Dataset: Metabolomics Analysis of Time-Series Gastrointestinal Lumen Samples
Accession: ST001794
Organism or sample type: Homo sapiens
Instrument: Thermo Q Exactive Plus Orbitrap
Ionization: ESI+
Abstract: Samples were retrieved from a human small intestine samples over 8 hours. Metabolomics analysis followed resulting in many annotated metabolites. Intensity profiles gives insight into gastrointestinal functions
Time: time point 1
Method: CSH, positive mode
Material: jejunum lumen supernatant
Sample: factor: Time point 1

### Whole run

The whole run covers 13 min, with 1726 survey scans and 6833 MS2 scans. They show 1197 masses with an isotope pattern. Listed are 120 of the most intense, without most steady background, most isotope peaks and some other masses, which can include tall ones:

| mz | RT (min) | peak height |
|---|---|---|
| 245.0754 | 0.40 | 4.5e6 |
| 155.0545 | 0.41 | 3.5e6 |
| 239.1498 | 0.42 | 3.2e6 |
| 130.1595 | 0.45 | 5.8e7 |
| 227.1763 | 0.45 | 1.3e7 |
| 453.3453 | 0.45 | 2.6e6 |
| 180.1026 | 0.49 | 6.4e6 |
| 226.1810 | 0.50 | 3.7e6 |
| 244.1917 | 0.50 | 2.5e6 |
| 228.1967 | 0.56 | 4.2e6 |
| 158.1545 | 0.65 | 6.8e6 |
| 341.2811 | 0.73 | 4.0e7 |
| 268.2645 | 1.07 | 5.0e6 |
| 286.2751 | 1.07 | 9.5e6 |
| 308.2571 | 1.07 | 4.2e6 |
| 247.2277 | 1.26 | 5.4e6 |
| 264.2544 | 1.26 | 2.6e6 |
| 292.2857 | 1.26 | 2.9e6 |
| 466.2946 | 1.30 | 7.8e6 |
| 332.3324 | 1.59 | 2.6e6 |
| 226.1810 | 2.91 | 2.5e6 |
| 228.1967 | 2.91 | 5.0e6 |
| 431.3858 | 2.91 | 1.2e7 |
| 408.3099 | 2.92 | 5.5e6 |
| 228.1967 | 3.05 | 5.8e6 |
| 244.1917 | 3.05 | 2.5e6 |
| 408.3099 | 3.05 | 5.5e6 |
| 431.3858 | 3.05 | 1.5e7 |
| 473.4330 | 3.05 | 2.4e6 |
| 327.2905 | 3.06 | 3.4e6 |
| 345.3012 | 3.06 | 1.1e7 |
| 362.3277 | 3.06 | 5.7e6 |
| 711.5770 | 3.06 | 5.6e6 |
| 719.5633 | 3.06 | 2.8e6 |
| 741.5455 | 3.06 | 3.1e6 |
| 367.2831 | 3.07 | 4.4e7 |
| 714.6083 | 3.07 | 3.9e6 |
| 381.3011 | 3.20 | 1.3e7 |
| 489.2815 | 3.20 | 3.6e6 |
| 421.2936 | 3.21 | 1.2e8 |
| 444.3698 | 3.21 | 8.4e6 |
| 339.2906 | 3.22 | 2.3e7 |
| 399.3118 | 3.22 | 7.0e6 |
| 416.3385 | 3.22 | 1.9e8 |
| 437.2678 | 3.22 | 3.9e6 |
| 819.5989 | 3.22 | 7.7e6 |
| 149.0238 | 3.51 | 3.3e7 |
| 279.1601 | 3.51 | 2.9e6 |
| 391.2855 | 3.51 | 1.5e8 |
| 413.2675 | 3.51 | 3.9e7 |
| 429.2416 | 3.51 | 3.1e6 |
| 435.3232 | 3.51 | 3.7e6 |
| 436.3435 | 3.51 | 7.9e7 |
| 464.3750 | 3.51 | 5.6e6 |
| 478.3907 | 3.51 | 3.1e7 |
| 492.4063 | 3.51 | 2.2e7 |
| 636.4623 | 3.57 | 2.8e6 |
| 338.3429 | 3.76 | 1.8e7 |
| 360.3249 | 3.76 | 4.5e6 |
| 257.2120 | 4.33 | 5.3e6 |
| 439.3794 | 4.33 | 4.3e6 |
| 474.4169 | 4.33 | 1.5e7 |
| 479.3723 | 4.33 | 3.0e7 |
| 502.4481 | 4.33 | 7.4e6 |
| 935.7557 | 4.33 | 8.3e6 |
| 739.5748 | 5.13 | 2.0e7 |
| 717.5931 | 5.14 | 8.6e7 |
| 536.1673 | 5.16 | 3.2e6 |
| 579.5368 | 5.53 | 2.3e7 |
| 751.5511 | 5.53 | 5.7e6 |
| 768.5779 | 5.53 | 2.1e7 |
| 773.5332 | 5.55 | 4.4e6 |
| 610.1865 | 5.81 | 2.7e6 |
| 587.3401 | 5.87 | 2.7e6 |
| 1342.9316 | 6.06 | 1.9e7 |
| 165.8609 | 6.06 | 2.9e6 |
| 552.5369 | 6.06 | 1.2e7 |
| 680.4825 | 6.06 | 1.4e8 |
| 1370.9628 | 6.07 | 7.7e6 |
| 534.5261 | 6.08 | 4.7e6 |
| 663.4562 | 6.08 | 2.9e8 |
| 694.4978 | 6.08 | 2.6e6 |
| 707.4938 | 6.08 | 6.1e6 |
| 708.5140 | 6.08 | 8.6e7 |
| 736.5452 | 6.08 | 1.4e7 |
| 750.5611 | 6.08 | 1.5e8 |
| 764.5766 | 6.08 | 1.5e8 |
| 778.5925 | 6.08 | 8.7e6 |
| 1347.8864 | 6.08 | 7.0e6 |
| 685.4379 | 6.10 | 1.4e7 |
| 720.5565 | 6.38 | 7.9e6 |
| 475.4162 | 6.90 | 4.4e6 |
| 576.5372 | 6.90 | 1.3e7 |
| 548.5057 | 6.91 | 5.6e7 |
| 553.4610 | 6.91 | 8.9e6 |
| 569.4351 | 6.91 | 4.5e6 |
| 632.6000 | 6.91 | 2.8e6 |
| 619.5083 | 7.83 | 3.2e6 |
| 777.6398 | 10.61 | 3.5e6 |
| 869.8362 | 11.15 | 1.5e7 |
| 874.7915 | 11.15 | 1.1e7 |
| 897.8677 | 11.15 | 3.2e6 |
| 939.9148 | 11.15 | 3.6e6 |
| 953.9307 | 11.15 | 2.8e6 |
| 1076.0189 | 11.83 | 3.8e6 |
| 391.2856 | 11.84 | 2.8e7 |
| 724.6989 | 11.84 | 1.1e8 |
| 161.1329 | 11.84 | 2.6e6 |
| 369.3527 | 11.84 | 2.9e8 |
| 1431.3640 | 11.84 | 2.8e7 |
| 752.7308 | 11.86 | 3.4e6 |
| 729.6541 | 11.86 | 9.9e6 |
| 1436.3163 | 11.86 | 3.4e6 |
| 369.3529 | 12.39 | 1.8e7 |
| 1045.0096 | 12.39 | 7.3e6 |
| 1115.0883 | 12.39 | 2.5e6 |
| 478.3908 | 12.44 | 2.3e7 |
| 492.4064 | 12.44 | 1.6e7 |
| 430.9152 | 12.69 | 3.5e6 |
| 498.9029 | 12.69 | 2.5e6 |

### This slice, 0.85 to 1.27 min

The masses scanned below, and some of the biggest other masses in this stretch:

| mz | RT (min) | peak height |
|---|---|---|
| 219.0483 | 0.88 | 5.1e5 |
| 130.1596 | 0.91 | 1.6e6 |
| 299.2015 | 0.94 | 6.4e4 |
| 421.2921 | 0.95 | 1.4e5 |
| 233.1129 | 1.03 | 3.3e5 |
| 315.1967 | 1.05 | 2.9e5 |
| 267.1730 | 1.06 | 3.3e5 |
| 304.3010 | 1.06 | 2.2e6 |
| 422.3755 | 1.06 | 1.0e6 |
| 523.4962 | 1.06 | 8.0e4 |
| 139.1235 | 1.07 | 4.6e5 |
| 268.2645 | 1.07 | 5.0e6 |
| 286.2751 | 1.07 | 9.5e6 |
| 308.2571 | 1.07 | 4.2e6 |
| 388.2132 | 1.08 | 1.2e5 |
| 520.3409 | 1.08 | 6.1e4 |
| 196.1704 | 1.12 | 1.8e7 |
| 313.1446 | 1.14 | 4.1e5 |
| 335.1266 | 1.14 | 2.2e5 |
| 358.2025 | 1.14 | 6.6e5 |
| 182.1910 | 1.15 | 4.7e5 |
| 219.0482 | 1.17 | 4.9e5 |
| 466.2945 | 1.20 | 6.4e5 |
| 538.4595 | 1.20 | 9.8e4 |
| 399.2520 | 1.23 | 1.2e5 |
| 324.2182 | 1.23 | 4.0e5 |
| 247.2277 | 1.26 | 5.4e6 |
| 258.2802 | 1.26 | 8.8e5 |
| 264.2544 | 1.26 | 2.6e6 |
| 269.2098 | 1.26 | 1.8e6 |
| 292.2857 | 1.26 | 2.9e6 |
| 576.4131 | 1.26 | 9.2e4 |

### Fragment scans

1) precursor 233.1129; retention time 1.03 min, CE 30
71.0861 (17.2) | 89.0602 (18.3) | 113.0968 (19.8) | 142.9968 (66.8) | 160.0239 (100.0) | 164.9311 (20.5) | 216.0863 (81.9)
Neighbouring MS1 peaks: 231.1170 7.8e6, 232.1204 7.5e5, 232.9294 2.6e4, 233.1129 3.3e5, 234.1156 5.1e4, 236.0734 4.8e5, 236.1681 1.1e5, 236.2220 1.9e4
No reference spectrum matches. No formula scored well. Neutral losses: NH3 to 216.0863. Low-mass fragments fit 89.0602 C4H9O2+, 71.0861 C5H11+. Often a marker: 89.0602 (polyethylene glycol unit); isomers are possible.

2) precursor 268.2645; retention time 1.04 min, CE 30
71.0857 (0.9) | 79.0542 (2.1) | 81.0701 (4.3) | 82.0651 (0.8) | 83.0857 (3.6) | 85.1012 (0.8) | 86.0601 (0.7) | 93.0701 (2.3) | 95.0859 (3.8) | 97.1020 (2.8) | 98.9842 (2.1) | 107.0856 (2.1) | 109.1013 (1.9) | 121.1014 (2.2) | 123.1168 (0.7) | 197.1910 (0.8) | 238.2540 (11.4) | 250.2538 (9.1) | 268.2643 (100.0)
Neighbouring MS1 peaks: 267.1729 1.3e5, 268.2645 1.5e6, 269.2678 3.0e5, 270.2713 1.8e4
Ion formula C17H34NO+; adduct and structure open.
Peak assignments:
- 71.0857 C5H11+
- 79.0542 C6H7+
- 81.0701 C6H9+
- 82.0651 C5H8N+
- 83.0857 C6H11+
- 85.1012 C6H13+
- 86.0601 C4H8NO+
- 93.0701 C7H9+
- 95.0859 C7H11+
- 97.1020 C7H13+
- 107.0856 C8H11+
- 109.1013 C8H13+
- 121.1014 C9H13+
- 123.1168 C9H15+
- 197.1910 C13H25O+ (C4H9N lost)
- 238.2540 C16H32N+ (CH2O lost)
- 250.2538 C17H32N+ (H2O lost)
- 268.2643 C17H34NO+ (precursor)

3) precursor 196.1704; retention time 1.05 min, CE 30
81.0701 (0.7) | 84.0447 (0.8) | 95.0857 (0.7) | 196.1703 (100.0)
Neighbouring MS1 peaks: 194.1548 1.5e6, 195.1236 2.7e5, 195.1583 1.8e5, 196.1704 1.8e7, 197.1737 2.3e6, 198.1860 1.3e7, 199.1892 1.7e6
Ion formula C12H22NO+; adduct and structure open.
Peak assignments:
- 81.0701 C6H9+
- 84.0447 C4H6NO+
- 95.0857 C7H11+
- 196.1703 C12H22NO+ (precursor)

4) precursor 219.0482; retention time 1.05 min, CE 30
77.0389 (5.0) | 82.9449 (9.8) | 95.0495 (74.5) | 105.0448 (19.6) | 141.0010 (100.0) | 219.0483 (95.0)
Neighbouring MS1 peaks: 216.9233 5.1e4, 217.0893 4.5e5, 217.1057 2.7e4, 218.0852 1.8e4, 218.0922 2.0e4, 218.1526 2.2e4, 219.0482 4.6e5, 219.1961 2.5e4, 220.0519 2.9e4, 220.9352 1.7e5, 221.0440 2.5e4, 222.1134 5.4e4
Ion formula C12H11O2S+; adduct and structure open.
Peak assignments:
- 77.0389 C6H5+
- 95.0495 C6H7O+
- 141.0010 C6H5O2S+ (C6H6 lost)
- 219.0483 C12H11O2S+ (precursor)

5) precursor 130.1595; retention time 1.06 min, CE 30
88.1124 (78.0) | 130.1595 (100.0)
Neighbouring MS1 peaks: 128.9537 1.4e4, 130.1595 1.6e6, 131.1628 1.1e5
Ion formula C8H20N+; adduct and structure open.
Peak assignments:
- 88.1124 C5H14N+ (C3H6 lost)
- 130.1595 C8H20N+ (precursor)

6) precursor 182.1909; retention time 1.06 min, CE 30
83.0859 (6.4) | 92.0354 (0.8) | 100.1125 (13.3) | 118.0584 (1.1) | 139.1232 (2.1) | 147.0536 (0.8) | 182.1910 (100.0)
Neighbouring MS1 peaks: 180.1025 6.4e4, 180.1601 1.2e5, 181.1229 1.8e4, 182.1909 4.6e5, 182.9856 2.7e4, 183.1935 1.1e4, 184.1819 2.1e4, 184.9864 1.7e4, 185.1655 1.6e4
Ion formula C12H24N+; adduct and structure open.
Peak assignments:
- 83.0859 C6H11+ (C6H13N lost)
- 100.1125 C6H14N+ (C6H10 lost)
- 182.1910 C12H24N+ (precursor)

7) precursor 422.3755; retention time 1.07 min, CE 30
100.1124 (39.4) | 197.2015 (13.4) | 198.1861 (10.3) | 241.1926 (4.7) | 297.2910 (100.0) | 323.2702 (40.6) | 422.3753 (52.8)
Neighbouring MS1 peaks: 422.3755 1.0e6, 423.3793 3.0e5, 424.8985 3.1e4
C25H48N3O2+; most likely C25H47N3O2 as [M+H]+. No structure assigned.
Peak assignments:
- 100.1124 C6H14N+
- 197.2015 C12H25N2+
- 198.1861 C12H24NO+
- 241.1926 C13H25N2O2+
- 297.2910 C18H37N2O+
- 323.2702 C19H35N2O2+ (C6H13N lost)
- 422.3753 C25H48N3O2+ (precursor)
Candidates for C25H47N3O2 [M+H]+, with the chance of each:
- O=C(CCCCCCCCCCCNC(=O)NC1CCCCC1)NC1CCCCC1 (in silico): 23%
- not listed: 77%

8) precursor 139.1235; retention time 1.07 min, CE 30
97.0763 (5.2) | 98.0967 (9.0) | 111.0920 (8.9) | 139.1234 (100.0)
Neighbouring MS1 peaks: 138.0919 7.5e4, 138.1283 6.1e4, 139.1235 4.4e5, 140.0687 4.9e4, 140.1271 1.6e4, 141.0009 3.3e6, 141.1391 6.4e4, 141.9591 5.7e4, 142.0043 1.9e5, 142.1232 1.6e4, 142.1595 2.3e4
Ion formula C8H15N2+; adduct and structure open.
Peak assignments:
- 97.0763 C5H9N2+ (C3H6 lost)
- 98.0967 C6H12N+ (C2H3N lost)
- 111.0920 C6H11N2+ (C2H4 lost)
- 139.1234 C8H15N2+ (precursor)

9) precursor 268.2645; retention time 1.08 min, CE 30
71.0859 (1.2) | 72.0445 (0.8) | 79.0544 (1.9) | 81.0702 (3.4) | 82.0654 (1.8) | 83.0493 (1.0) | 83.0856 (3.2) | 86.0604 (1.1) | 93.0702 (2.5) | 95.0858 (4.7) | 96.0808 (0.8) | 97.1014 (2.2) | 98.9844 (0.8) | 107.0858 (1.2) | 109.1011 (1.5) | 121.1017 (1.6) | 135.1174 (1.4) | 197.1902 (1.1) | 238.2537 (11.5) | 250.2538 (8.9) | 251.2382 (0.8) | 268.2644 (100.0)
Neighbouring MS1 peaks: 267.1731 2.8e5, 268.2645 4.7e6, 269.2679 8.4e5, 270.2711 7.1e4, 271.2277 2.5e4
Ion formula C17H34NO+; adduct and structure open.
Peak assignments:
- 71.0859 C5H11+
- 72.0445 C3H6NO+
- 79.0544 C6H7+
- 81.0702 C6H9+
- 82.0654 C5H8N+
- 83.0493 C5H7O+
- 83.0856 C6H11+
- 86.0604 C4H8NO+
- 93.0702 C7H9+
- 95.0858 C7H11+
- 96.0808 C6H10N+
- 97.1014 C7H13+
- 107.0858 C8H11+
- 109.1011 C8H13+
- 121.1017 C9H13+
- 135.1174 C10H15+
- 197.1902 C13H25O+ (C4H9N lost)
- 238.2537 C16H32N+ (CH2O lost)
- 250.2538 C17H32N+ (H2O lost)
- 251.2382 C17H31O+ (NH3 lost)
- 268.2644 C17H34NO+ (precursor)

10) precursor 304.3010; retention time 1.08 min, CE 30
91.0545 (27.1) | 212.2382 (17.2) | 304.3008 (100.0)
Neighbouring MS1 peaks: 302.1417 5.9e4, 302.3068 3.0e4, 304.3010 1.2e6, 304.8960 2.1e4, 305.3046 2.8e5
Ion formula C21H38N+; adduct and structure open.
Peak assignments:
- 91.0545 C7H7+
- 212.2382 C14H30N+ (C7H8 lost)
- 304.3008 C21H38N+ (precursor)

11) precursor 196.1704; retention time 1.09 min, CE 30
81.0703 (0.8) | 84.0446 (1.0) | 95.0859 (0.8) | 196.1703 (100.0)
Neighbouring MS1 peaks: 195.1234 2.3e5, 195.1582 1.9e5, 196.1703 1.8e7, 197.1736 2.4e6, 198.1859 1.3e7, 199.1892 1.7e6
Ion formula C12H22NO+; adduct and structure open.
Peak assignments:
- 81.0703 C6H9+
- 84.0446 C4H6NO+
- 95.0859 C7H11+
- 196.1703 C12H22NO+ (precursor)

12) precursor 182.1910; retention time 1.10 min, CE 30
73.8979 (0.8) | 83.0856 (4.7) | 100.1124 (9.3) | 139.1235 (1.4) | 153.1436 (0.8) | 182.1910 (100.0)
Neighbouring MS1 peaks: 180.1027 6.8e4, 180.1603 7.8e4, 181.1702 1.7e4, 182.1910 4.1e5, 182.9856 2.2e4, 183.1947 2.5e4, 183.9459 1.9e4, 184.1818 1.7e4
Ion formula C12H24N+; adduct and structure open.
Peak assignments:
- 83.0856 C6H11+ (C6H13N lost)
- 100.1124 C6H14N+ (C6H10 lost)
- 182.1910 C12H24N+ (precursor)

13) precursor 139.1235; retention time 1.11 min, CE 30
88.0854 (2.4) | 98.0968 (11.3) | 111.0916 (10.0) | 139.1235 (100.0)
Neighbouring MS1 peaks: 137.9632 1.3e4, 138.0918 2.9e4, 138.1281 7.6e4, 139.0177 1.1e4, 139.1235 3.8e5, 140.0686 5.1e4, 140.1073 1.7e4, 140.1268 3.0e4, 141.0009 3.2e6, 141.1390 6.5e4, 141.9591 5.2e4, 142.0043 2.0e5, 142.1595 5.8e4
Ion formula C8H15N2+; adduct and structure open.
Peak assignments:
- 98.0968 C6H12N+ (C2H3N lost)
- 111.0916 C6H11N2+ (C2H4 lost)
- 139.1235 C8H15N2+ (precursor)

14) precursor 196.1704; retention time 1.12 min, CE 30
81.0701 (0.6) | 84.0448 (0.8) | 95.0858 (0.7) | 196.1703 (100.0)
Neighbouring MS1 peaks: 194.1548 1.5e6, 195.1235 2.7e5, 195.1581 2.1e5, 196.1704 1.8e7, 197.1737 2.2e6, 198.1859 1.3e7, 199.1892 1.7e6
Ion formula C12H22NO+; adduct and structure open.
Peak assignments:
- 81.0701 C6H9+
- 84.0448 C4H6NO+
- 95.0858 C7H11+
- 196.1703 C12H22NO+ (precursor)

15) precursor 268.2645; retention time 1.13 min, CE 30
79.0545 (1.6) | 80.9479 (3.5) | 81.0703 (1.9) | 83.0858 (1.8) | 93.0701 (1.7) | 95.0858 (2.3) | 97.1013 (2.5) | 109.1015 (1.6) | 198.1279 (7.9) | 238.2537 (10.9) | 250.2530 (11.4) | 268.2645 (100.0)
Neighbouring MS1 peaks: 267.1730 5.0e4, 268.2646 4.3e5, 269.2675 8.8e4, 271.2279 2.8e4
Ion formula C17H34NO+; adduct and structure open.
Peak assignments:
- 79.0545 C6H7+
- 81.0703 C6H9+
- 83.0858 C6H11+
- 93.0701 C7H9+
- 95.0858 C7H11+
- 97.1013 C7H13+
- 109.1015 C8H13+
- 238.2537 C16H32N+ (CH2O lost)
- 250.2530 C17H32N+ (H2O lost)
- 268.2645 C17H34NO+ (precursor)

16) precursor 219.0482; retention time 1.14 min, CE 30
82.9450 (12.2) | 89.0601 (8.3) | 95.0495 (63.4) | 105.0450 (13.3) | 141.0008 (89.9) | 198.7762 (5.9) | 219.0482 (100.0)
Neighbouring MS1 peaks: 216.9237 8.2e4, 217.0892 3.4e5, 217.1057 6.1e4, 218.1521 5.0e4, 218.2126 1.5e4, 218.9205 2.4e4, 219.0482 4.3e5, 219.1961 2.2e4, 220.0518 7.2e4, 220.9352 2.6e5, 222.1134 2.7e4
Ion formula C12H11O2S+; adduct and structure open.
Peak assignments:
- 95.0495 C6H7O+
- 141.0008 C6H5O2S+ (C6H6 lost)
- 219.0482 C12H11O2S+ (precursor)

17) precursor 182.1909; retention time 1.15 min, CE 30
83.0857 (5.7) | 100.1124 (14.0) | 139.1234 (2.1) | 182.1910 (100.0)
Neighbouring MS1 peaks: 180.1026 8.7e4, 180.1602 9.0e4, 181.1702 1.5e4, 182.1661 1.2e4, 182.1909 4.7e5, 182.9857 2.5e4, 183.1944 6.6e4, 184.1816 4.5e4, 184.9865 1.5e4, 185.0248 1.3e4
Ion formula C12H24N+; adduct and structure open.
Peak assignments:
- 83.0857 C6H11+ (C6H13N lost)
- 100.1124 C6H14N+ (C6H10 lost)
- 182.1910 C12H24N+ (precursor)

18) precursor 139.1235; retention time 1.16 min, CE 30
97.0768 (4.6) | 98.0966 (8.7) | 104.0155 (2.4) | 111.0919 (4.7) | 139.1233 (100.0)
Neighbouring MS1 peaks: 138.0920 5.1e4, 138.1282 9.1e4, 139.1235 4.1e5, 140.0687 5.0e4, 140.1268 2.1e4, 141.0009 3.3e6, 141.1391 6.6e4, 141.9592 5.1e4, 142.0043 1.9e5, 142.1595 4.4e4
Ion formula C8H15N2+; adduct and structure open.
Peak assignments:
- 97.0768 C5H9N2+ (C3H6 lost)
- 98.0966 C6H12N+ (C2H3N lost)
- 111.0919 C6H11N2+ (C2H4 lost)
- 139.1233 C8H15N2+ (precursor)

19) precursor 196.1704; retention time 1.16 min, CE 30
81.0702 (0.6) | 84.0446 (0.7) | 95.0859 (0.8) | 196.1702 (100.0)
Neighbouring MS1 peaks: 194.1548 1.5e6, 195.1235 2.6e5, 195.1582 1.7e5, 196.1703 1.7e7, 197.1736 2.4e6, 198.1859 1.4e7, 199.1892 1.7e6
Ion formula C12H22NO+; adduct and structure open.
Peak assignments:
- 81.0702 C6H9+
- 84.0446 C4H6NO+
- 95.0859 C7H11+
- 196.1702 C12H22NO+ (precursor)

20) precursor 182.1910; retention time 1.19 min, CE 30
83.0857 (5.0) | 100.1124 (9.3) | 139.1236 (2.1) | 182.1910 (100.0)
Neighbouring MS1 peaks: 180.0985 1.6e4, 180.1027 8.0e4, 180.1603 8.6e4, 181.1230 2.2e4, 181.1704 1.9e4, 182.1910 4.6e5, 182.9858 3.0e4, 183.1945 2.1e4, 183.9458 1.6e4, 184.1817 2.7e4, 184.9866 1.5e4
Ion formula C12H24N+; adduct and structure open.
Peak assignments:
- 83.0857 C6H11+ (C6H13N lost)
- 100.1124 C6H14N+ (C6H10 lost)
- 182.1910 C12H24N+ (precursor)

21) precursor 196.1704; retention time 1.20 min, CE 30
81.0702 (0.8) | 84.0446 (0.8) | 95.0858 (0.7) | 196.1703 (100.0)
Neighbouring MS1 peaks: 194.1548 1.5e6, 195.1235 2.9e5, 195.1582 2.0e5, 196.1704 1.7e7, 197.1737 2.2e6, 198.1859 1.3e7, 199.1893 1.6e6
Ion formula C12H22NO+; adduct and structure open.
Peak assignments:
- 81.0702 C6H9+
- 84.0446 C4H6NO+
- 95.0858 C7H11+
- 196.1703 C12H22NO+ (precursor)

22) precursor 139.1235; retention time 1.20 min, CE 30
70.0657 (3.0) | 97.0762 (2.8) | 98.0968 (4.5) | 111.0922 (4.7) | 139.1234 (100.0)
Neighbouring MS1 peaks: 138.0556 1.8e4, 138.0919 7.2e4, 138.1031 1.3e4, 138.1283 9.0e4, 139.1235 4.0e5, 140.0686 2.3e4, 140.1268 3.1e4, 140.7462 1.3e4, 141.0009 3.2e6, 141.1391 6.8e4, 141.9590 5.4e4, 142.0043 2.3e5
Ion formula C8H15N2+; adduct and structure open.
Peak assignments:
- 70.0657 C4H8N+ (C4H7N lost)
- 97.0762 C5H9N2+ (C3H6 lost)
- 98.0968 C6H12N+ (C2H3N lost)
- 111.0922 C6H11N2+ (C2H4 lost)
- 139.1234 C8H15N2+ (precursor)

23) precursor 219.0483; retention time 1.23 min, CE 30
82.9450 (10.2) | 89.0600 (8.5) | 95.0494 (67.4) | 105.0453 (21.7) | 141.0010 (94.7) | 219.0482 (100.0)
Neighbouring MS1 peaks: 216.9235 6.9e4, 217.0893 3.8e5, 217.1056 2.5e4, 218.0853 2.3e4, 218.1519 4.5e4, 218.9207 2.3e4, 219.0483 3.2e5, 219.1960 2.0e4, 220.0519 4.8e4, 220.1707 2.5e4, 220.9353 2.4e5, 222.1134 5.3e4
Ion formula C12H11O2S+; adduct and structure open.
Peak assignments:
- 95.0494 C6H7O+
- 141.0010 C6H5O2S+ (C6H6 lost)
- 219.0482 C12H11O2S+ (precursor)

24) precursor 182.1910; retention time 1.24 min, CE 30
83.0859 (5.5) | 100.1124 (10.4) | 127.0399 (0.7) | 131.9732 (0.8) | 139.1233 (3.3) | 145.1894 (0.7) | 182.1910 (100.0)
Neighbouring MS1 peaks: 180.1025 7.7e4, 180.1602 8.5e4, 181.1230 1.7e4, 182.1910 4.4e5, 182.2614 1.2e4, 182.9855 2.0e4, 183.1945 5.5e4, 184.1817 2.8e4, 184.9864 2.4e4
Ion formula C12H24N+; adduct and structure open.
Peak assignments:
- 83.0859 C6H11+ (C6H13N lost)
- 100.1124 C6H14N+ (C6H10 lost)
- 182.1910 C12H24N+ (precursor)

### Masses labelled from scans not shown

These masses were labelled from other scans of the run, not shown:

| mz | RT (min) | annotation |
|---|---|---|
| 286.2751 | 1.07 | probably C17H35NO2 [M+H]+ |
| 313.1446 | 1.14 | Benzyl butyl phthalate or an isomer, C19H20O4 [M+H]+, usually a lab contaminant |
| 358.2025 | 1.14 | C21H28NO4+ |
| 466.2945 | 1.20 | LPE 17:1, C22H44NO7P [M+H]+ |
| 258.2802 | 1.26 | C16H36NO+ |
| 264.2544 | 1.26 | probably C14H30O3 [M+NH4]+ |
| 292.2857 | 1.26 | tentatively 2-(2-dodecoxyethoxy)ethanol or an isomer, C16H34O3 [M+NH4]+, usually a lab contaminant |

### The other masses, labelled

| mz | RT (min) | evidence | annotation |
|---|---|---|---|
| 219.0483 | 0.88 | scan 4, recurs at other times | C12H11O2S+ (perhaps background, or a peak's tail) |
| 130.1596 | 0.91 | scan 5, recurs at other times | C8H20N+ (perhaps background, or a peak's tail) |
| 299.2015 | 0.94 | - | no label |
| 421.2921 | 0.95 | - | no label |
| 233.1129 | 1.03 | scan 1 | no label |
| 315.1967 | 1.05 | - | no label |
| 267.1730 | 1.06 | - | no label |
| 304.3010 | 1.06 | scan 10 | C21H38N+ |
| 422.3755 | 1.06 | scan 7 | probably C25H47N3O2 [M+H]+ |
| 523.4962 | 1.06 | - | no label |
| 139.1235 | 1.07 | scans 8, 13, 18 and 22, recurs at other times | C8H15N2+ (perhaps background, or a peak's tail) |
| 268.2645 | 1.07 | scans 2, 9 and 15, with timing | probably [M+H-H2O]+ of the molecule that gives 286.2751 (C17H35NO2) |
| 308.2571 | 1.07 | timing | probably [M+Na]+ of the molecule that gives 286.2751 (C17H35NO2) |
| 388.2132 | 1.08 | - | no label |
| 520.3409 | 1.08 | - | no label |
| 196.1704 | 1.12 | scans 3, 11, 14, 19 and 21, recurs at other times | C12H22NO+ (perhaps background, or a peak's tail) |
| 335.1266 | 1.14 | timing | probably [M+Na]+ of the molecule that gives 313.1446 (Benzyl butyl phthalate or an isomer), usually a lab contaminant |
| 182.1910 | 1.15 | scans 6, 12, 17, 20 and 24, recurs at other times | C12H24N+ (perhaps background, or a peak's tail) |
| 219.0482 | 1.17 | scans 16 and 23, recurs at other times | C12H11O2S+ (perhaps background, or a peak's tail) |
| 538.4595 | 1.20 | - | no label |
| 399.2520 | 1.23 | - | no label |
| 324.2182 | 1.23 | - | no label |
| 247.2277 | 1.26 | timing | probably [M+H]+ of the molecule that gives 264.2544 (C14H30O3) |
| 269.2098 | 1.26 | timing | probably [M+Na]+ of the molecule that gives 264.2544 (C14H30O3) |
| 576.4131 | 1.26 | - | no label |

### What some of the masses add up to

- At 1.07 min, 3 masses probably come from one molecule, C17H35NO2: 286.2751 [M+H]+, 308.2571 [M+Na]+ and 268.2645 [M+H-H2O]+.
- At 1.14 min, 2 masses probably come from one molecule, Benzyl butyl phthalate or an isomer (C19H20O4), usually a lab contaminant: 313.1446 [M+H]+ and 335.1266 [M+Na]+.
- At 1.26 min, 3 masses probably come from one molecule, C14H30O3: 264.2544 [M+NH4]+, 247.2277 [M+H]+ and 269.2098 [M+Na]+.